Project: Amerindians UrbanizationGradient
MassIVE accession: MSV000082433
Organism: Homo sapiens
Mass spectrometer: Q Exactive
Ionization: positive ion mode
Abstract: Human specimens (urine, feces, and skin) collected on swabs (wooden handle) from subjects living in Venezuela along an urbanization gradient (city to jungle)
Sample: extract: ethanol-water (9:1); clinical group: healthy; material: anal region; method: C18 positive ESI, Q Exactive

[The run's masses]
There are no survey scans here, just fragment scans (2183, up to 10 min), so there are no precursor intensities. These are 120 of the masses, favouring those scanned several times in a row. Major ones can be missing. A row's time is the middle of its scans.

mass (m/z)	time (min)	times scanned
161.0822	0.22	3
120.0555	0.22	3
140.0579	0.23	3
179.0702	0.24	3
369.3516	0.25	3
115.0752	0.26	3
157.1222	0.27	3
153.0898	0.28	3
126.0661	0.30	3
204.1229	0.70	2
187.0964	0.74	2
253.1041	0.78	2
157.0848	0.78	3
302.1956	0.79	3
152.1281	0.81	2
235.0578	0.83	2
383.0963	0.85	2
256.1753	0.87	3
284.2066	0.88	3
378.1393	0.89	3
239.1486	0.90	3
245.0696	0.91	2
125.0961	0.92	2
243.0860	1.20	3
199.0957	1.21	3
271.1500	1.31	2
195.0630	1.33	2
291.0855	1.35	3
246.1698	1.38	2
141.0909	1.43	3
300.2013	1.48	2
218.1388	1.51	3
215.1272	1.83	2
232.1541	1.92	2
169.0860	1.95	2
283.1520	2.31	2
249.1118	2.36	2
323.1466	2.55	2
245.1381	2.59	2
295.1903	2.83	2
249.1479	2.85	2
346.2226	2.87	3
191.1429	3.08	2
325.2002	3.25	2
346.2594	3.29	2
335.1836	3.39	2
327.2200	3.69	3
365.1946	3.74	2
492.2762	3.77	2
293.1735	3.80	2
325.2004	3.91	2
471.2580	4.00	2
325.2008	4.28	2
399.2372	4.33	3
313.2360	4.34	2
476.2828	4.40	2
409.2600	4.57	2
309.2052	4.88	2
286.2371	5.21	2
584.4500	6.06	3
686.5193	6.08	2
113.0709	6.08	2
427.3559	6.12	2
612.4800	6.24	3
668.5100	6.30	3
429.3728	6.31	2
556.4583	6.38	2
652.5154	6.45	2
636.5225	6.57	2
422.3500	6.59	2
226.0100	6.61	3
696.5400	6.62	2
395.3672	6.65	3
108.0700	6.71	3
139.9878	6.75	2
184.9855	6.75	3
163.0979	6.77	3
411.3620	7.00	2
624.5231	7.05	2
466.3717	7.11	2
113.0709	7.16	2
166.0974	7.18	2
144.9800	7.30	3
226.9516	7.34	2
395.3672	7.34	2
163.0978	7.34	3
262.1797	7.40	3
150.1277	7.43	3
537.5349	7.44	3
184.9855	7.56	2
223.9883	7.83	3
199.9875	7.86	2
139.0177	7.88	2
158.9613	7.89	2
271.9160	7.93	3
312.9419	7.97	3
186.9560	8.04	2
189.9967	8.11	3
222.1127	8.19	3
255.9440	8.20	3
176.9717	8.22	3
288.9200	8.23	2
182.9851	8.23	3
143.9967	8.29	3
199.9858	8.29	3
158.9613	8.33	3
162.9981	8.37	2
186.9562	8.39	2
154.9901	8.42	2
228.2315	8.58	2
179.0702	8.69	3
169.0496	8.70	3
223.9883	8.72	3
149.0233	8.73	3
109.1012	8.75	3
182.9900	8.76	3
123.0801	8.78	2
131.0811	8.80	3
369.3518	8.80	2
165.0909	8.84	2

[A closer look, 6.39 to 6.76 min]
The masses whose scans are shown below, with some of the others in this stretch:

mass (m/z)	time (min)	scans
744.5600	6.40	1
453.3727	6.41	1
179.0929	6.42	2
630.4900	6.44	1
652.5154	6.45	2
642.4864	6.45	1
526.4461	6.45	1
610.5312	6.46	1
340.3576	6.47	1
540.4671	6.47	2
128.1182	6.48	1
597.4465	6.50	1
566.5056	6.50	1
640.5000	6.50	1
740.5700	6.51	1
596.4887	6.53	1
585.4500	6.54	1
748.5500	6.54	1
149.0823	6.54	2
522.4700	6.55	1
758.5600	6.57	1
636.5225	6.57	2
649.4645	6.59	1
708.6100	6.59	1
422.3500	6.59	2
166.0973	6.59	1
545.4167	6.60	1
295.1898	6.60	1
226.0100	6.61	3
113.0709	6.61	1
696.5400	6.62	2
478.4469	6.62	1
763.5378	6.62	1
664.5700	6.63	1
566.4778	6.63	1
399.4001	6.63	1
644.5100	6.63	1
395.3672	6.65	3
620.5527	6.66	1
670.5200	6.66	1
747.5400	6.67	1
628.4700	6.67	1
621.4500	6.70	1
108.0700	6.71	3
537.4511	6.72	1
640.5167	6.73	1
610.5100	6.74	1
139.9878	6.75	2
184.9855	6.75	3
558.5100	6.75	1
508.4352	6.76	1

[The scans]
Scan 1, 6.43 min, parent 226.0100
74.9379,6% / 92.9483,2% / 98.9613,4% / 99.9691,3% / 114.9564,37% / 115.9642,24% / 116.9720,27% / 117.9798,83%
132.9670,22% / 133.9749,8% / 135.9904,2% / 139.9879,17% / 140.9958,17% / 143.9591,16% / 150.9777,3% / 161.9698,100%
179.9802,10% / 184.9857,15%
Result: Reads as inorganic or metal-containing ion.

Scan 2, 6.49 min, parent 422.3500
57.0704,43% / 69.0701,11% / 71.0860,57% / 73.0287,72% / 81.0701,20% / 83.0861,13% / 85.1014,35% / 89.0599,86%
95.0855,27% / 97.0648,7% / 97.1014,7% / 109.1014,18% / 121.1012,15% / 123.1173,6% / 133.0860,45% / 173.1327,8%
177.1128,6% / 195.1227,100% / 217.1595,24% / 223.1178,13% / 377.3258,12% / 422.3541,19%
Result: Likely formula C22H44O6 ([M+NH4]+, ion C22H48NO6+). Likely class: Carboxylic acids and derivatives.
Peak formulas, by exact mass: 57.0704: C4H9+; 69.0701: C5H9+; 71.0860: C5H11+; 73.0287: C3H5O2+; 81.0701: C6H9+; 83.0861: C6H11+; 85.1014: C6H13+; 95.0855: C7H11+; 97.0648: C6H9O+; 97.1014: C7H13+; 109.1014: C8H13+; 123.1173: C9H15+; 173.1327: C13H17+; 195.1227: C8H19O5+; 217.1595: C15H21O+; 223.1178: C9H19O6+; 377.3258: C21H45O5+ loss of CH3NO
Chance of each structure for C22H44O6 [M+NH4]+: 20% CCCCCCCCCCCCCOCCOCCOCCOCCOC=O (in silico); 80% other

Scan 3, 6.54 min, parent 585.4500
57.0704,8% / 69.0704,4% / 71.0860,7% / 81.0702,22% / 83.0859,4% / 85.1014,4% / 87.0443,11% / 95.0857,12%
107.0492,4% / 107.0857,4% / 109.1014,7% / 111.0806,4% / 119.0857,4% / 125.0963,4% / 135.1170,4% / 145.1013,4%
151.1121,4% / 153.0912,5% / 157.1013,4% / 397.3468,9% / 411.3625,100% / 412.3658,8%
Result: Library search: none. Tentative formulas, best first: C37H61O5+ 0.66. If C37H61O5+: fragments: 411.3625 C29H47O+, 397.3468 C28H45O+, 153.0912 C9H13O2+, 151.1121 C10H15O+, 145.1013 C11H13+, 119.0857 C9H11+, 109.1014 C8H13+, 107.0857 C8H11+, 95.0857 C7H11+, 87.0443 C4H7O2+, 85.1014 C6H13+, 83.0859 C6H11+, 81.0702 C6H9+, 71.0860 C5H11+, 69.0704 C5H9+, 57.0704 C4H9+.

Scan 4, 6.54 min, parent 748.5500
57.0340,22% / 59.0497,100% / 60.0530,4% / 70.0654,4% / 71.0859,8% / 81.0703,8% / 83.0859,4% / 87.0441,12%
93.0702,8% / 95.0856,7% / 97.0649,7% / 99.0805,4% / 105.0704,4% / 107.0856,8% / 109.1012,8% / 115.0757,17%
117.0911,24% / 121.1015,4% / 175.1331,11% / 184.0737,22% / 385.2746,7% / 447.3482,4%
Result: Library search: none. Tentative formulas, best first: C40H79NO9P+ 0.52; C47H74NO6+ 0.21. Top candidate: [M+H]+ of C40H78NO9P. If C40H79NO9P+: assigned ions: 385.2746 C25H37O3+, 184.0737 C5H15NO4P+, 175.1331 C9H19O3+, 117.0911 C6H13O2+, 115.0757 C6H11O2+, 109.1012 C8H13+, 107.0856 C8H11+, 99.0805 C6H11O+, 97.0649 C6H9O+, 95.0856 C7H11+, 93.0702 C7H9+, 87.0441 C4H7O2+, 83.0859 C6H11+, 81.0703 C6H9+, 71.0859 C5H11+, 59.0497 C3H7O+, 57.0340 C3H5O+.

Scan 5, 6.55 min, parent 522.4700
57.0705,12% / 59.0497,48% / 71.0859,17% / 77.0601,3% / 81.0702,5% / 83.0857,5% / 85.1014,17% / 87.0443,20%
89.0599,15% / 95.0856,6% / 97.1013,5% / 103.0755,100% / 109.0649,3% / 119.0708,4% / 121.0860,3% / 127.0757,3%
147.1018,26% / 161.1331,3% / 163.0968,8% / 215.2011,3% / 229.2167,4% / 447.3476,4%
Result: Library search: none. No formula scored well. Low-mass fragments fit 95.0856 C7H11+, 89.0599 C4H9O2+, 87.0443 C4H7O2+, 85.1014 C6H13+, 81.0702 C6H9+, 71.0859 C5H11+, 59.0497 C3H7O+, 57.0705 C4H9+.

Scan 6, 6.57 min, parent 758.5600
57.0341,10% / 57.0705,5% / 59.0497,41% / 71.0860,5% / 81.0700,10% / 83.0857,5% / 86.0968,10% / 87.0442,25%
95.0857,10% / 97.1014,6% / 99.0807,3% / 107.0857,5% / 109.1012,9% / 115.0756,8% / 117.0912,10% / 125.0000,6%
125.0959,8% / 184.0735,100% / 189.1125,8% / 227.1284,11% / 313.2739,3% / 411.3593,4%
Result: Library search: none. No formula scored well. Low-mass fragments fit 115.0756 C6H11O2+, 109.1012 C8H13+, 107.0857 C8H11+, 97.1014 C7H13+, 95.0857 C7H11+, 87.0442 C4H7O2+, 86.0968 C5H12N+, 81.0700 C6H9+, 59.0497 C3H7O+, 57.0705 C4H9+, 57.0341 C3H5O+.

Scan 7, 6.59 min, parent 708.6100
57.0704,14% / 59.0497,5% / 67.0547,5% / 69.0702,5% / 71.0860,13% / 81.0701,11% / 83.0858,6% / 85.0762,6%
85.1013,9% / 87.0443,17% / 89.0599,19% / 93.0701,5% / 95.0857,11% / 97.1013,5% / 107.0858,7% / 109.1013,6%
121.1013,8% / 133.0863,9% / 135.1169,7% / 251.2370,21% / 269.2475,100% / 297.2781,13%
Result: Likely formula C43H78O6 ([M+NH4]+, ion C43H82NO6+). This scan alone may not settle the call.
Peak formulas, by exact mass: 57.0704: C4H9+; 59.0497: C3H7O+; 67.0547: C5H7+; 69.0702: C5H9+; 71.0860: C5H11+; 81.0701: C6H9+; 83.0858: C6H11+; 85.1013: C6H13+; 87.0443: C4H7O2+; 93.0701: C7H9+; 95.0857: C7H11+; 97.1013: C7H13+; 107.0858: C8H11+; 109.1013: C8H13+; 135.1169: C10H15+; 251.2370: C17H31O+; 269.2475: C17H33O2+; 297.2781: C19H37O2+

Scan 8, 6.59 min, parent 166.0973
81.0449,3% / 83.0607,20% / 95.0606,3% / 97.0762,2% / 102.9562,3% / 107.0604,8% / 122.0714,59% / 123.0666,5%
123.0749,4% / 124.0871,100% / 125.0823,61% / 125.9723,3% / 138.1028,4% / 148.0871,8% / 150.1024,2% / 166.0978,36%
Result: Likely formula C8H11N3O ([M+H]+, ion C8H12N3O+).
Peak formulas, by exact mass: 83.0607: C4H7N2+ loss of C4H5NO; 107.0604: C6H7N2+ loss of C2H5NO; 122.0714: C6H8N3+ loss of C2H4O; 124.0871: C6H10N3+ loss of C2H2O; 148.0871: C8H10N3+ loss of H2O; 166.0978: precursor
Chance of each structure for C8H11N3O [M+H]+: 5% N-[(2-methylpyrimidin-4-yl)methyl]acetamide, CC(=O)NCc1ccnc(C)n1; 5% CC(=O)Cc1cnc(C)nc1N (in silico); 3% Cc1ncc(CCC=O)c(N)n1 (in silico); 87% other

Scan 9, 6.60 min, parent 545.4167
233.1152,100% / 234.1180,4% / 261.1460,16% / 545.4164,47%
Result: Ion formula probably C32H58NaO5+. This scan alone may not settle the call.
Peak formulas, by exact mass: 233.1152: C12H18NaO3+; 261.1460: C14H22NaO3+; 545.4164: precursor

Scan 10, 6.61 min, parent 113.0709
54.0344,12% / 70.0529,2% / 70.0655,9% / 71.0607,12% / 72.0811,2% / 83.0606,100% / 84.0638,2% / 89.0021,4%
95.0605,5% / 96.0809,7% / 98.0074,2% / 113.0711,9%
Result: Likely formula C5H8N2O ([M+H]+, ion C5H9N2O+).
Peak formulas, by exact mass: 54.0344: C3H4N+ loss of C2H5NO; 70.0655: C4H8N+ loss of HNCO; 71.0607: C3H7N2+ loss of C2H2O; 83.0606: C4H7N2+ loss of CH2O; 95.0605: C5H7N2+ loss of H2O; 113.0711: precursor

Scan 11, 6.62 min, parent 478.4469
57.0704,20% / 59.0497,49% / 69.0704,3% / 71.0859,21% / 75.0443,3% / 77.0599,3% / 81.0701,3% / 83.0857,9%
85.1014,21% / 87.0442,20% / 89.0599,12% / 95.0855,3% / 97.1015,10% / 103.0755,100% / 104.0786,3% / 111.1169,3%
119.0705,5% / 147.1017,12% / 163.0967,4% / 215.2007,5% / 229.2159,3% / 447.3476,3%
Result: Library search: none. No formula scored well. Low-mass fragments fit 119.0705 C5H11O3+, 97.1015 C7H13+, 89.0599 C4H9O2+, 87.0442 C4H7O2+, 85.1014 C6H13+, 83.0857 C6H11+, 71.0859 C5H11+, 59.0497 C3H7O+, 57.0704 C4H9+.

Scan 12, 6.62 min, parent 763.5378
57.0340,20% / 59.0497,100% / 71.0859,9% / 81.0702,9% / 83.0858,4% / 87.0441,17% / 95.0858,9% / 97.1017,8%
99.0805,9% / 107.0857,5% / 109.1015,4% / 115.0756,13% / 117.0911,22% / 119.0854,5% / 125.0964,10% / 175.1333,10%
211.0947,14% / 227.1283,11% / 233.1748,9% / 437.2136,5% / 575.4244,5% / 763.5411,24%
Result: Ion formula probably C42H76NaO10+. Another ion of the same compound would help confirm this.
Peak formulas, by exact mass: 57.0340: C3H5O+; 59.0497: C3H7O+; 71.0859: C5H11+; 81.0702: C6H9+; 83.0858: C6H11+; 87.0441: C4H7O2+; 95.0858: C7H11+; 97.1017: C7H13+; 99.0805: C6H11O+; 107.0857: C8H11+; 109.1015: C8H13+; 115.0756: C6H11O2+; 117.0911: C6H13O2+; 119.0854: C9H11+; 175.1333: C9H19O3+; 211.0947: C9H16NaO4+; 227.1283: C12H19O4+; 233.1748: C12H25O4+; 437.2136: C21H34NaO8+; 763.5411: precursor

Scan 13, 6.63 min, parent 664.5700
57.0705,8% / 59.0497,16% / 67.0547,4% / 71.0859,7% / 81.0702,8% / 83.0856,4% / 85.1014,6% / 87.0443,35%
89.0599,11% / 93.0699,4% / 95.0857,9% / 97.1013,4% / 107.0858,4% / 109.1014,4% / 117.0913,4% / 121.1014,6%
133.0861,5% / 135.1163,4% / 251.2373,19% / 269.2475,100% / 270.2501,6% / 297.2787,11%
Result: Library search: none. Tentative formulas, best first: C44H74NO3+ 0.28. Low-mass fragments fit 95.0857 C7H11+, 89.0599 C4H9O2+, 87.0443 C4H7O2+, 85.1014 C6H13+, 81.0702 C6H9+, 71.0859 C5H11+, 59.0497 C3H7O+, 57.0705 C4H9+.

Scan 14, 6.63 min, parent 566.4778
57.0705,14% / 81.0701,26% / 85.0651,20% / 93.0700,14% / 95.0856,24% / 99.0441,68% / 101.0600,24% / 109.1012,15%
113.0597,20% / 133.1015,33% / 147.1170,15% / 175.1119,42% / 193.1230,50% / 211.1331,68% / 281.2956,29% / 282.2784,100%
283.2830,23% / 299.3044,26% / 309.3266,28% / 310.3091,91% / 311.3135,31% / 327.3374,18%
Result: Ion formula probably C34H64NO5+. The call may need more than this one scan.
Peak formulas, by exact mass: 57.0705: C4H9+; 81.0701: C6H9+; 85.0651: C5H9O+; 93.0700: C7H9+; 95.0856: C7H11+; 99.0441: C5H7O2+; 101.0600: C5H9O2+; 109.1012: C8H13+; 113.0597: C6H9O2+; 147.1170: C11H15+; 175.1119: C12H15O+; 193.1230: C12H17O2+; 211.1331: C12H19O3+; 282.2784: C18H36NO+; 310.3091: C20H40NO+

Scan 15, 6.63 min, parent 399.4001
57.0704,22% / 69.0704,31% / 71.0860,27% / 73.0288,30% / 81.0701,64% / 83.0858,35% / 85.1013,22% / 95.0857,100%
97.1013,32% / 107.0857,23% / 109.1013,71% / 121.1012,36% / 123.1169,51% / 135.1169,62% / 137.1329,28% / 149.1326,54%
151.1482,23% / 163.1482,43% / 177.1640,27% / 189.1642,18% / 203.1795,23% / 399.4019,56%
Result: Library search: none. No formula scored well. Low-mass fragments fit 163.1482 C12H19+, 151.1482 C11H19+, 149.1326 C11H17+, 137.1329 C10H17+, 135.1169 C10H15+, 123.1169 C9H15+, 109.1013 C8H13+, 107.0857 C8H11+, 97.1013 C7H13+, 95.0857 C7H11+, 85.1013 C6H13+, 83.0858 C6H11+, 81.0701 C6H9+, 73.0288 C3H5O2+, 71.0860 C5H11+, 69.0704 C5H9+, 57.0704 C4H9+.

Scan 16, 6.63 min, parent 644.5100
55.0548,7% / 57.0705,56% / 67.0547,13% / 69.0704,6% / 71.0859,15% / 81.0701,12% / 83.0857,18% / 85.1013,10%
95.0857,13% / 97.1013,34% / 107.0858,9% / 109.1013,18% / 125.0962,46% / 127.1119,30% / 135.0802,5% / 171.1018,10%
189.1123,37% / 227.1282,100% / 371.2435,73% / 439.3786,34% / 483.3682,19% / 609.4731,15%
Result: Likely formula C36H66O8 ([M+NH4]+, ion C36H70NO8+). Likely class: Glycerolipids.
Peak formulas, by exact mass: 55.0548: C4H7+; 57.0705: C4H9+; 67.0547: C5H7+; 69.0704: C5H9+; 71.0859: C5H11+; 81.0701: C6H9+; 83.0857: C6H11+; 85.1013: C6H13+; 95.0857: C7H11+; 97.1013: C7H13+; 107.0858: C8H11+; 109.1013: C8H13+; 127.1119: C8H15O+; 135.0802: C9H11O+; 171.1018: C9H15O3+; 189.1123: C9H17O4+; 227.1282: C12H19O4+; 371.2435: C20H35O6+; 439.3786: C27H51O4+; 483.3682: C28H51O6+; 609.4731: C36H65O7+ loss of H2O + NH3

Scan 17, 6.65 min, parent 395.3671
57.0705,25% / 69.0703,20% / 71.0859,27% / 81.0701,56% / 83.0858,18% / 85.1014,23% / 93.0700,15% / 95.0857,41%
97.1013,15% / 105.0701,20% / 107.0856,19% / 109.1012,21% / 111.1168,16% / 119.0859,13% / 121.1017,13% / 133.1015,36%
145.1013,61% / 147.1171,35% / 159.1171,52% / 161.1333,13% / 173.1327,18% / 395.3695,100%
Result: Likely formula C29H50O2 ([M+H-2H2O]+, ion C29H47+). Likely class: Steroids and steroid derivatives.
Peak formulas, by exact mass: 57.0705: C4H9+; 69.0703: C5H9+; 71.0859: C5H11+; 81.0701: C6H9+; 83.0858: C6H11+; 85.1014: C6H13+; 93.0700: C7H9+; 95.0857: C7H11+; 97.1013: C7H13+; 105.0701: C8H9+; 107.0856: C8H11+; 109.1012: C8H13+; 111.1168: C8H15+; 119.0859: C9H11+; 145.1013: C11H13+; 147.1171: C11H15+; 159.1171: C12H15+; 161.1333: C12H17+; 173.1327: C13H17+; 395.3695: precursor

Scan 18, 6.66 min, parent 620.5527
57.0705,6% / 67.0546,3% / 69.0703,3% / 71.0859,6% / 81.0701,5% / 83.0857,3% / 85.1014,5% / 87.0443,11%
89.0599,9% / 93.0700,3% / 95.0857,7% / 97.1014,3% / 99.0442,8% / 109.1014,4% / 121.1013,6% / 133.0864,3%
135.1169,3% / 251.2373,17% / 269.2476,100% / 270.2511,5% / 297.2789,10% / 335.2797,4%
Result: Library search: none. No formula scored well. Low-mass fragments fit 95.0857 C7H11+, 89.0599 C4H9O2+, 87.0443 C4H7O2+, 81.0701 C6H9+, 71.0859 C5H11+, 57.0705 C4H9+.

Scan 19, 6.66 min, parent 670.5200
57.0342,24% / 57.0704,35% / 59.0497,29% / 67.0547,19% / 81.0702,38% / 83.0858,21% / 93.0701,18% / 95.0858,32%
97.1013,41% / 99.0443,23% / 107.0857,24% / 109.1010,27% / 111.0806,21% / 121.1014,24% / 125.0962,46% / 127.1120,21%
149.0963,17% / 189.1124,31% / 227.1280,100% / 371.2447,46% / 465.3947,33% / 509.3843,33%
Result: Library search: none. Tentative formulas, best first: C38H73NO6P+ 0.08. Low-mass fragments fit 149.0963 C10H13O+, 127.1120 C8H15O+, 109.1010 C8H13+, 107.0857 C8H11+, 99.0443 C5H7O2+, 97.1013 C7H13+, 95.0858 C7H11+, 93.0701 C7H9+, 83.0858 C6H11+, 81.0702 C6H9+, 67.0547 C5H7+, 59.0497 C3H7O+, 57.0704 C4H9+, 57.0342 C3H5O+.

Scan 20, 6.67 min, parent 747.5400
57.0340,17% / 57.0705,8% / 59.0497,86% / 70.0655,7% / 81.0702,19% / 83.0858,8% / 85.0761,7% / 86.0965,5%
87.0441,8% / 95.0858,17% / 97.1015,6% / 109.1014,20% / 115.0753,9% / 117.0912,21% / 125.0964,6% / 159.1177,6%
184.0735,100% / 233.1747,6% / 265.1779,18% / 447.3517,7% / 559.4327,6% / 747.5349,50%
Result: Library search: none. No formula scored well. Low-mass fragments fit 159.1177 C12H15+, 117.0912 C6H13O2+, 109.1014 C8H13+, 97.1015 C7H13+, 95.0858 C7H11+, 87.0441 C4H7O2+, 86.0965 C5H12N+, 85.0761 C4H9N2+, 83.0858 C6H11+, 81.0702 C6H9+, 70.0655 C4H8N+, 59.0497 C3H7O+, 57.0705 C4H9+, 57.0340 C3H5O+.

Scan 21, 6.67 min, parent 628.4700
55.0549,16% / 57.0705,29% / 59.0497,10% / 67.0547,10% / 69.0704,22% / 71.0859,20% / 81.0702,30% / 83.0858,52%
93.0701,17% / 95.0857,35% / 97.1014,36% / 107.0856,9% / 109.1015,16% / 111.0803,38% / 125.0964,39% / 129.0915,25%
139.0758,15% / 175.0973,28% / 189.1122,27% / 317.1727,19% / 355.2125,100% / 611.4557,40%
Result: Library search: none. No formula scored well. Low-mass fragments fit 129.0915 C7H13O2+, 109.1015 C8H13+, 107.0856 C8H11+, 97.1014 C7H13+, 95.0857 C7H11+, 93.0701 C7H9+, 83.0858 C6H11+, 81.0702 C6H9+, 71.0859 C5H11+, 69.0704 C5H9+, 67.0547 C5H7+, 59.0497 C3H7O+, 57.0705 C4H9+, 55.0549 C4H7+.

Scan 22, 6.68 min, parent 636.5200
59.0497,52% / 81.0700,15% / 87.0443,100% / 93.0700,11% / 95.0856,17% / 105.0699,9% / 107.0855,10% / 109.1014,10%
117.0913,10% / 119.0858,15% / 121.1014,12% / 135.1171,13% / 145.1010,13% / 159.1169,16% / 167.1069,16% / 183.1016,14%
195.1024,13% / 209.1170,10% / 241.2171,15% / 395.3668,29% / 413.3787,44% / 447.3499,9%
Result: Ion formula probably C38H70NO6+. The call may need more than this one scan.
Peak formulas, by exact mass: 59.0497: C3H7O+; 81.0700: C6H9+; 87.0443: C4H7O2+; 93.0700: C7H9+; 95.0856: C7H11+; 105.0699: C8H9+; 107.0855: C8H11+; 109.1014: C8H13+; 117.0913: C6H13O2+; 119.0858: C9H11+; 135.1171: C10H15+; 145.1010: C11H13+; 159.1169: C12H15+; 167.1069: C10H15O2+; 183.1016: C10H15O3+; 195.1024: C11H15O3+; 209.1170: C12H17O3+; 241.2171: C15H29O2+; 413.3787: C29H49O+; 447.3499: C28H47O4+

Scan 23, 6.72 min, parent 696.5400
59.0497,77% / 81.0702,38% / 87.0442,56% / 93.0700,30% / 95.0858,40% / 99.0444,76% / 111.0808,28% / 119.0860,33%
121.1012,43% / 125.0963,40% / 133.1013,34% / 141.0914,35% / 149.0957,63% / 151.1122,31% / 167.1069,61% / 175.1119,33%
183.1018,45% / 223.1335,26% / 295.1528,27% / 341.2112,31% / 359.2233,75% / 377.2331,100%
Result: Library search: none. Tentative formulas, best first: C40H74NO8+ 0.81. Top candidate: [M+H]+ of C40H73NO8. If C40H74NO8+: assigned product ions: 377.2331 C22H33O5+, 359.2233 C22H31O4+, 341.2112 C22H29O3+, 295.1528 C16H23O5+, 223.1335 C13H19O3+, 183.1018 C10H15O3+, 175.1119 C12H15O+, 167.1069 C10H15O2+, 151.1122 C10H15O+, 149.0957 C10H13O+, 141.0914 C8H13O2+, 119.0860 C9H11+, 111.0808 C7H11O+, 99.0444 C5H7O2+, 95.0858 C7H11+, 93.0700 C7H9+, 87.0442 C4H7O2+, 81.0702 C6H9+, 59.0497 C3H7O+.

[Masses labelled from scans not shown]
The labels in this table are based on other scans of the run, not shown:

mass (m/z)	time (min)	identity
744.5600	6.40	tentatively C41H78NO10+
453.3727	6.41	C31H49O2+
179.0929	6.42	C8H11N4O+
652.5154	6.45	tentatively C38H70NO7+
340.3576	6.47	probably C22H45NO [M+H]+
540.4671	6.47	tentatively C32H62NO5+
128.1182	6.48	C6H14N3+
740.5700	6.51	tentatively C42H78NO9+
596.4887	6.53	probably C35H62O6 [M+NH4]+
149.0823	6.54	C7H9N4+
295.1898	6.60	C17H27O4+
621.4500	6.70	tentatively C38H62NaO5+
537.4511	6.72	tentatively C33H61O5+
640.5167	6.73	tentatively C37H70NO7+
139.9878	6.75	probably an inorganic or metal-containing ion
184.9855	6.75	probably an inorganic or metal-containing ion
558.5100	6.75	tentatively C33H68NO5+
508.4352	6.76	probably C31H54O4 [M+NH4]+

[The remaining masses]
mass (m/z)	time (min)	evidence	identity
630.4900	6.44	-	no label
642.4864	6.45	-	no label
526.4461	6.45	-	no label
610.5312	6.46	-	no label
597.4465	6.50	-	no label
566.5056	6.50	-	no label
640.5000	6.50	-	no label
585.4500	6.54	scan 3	no label
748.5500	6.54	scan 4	no label
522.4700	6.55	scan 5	no label
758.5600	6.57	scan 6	no label
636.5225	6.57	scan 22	tentatively C38H70NO6+
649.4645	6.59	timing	probably [M+Na]+ of the molecule that gives 644.5100 (C36H66O8)
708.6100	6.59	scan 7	probably C43H78O6 [M+NH4]+
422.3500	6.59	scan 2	probably C22H44O6 [M+NH4]+
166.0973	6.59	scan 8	probably C8H11N3O [M+H]+
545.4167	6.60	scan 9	tentatively C32H58NaO5+
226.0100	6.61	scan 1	probably an inorganic or metal-containing ion
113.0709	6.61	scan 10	probably C5H8N2O [M+H]+
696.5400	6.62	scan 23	no label
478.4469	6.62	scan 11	no label
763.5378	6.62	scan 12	tentatively C42H76NaO10+
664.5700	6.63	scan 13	no label
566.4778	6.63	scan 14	tentatively C34H64NO5+
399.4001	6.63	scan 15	no label
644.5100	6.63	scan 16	probably C36H66O8 [M+NH4]+
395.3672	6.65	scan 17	probably C29H50O2 [M+H-2H2O]+
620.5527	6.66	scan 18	no label
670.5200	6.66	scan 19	no label
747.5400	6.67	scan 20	no label
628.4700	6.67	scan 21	no label
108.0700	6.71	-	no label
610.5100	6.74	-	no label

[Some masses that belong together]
- At 6.63 min, 2 masses probably come from one molecule, C36H66O8: 644.5100 [M+NH4]+ and 649.4645 [M+Na]+.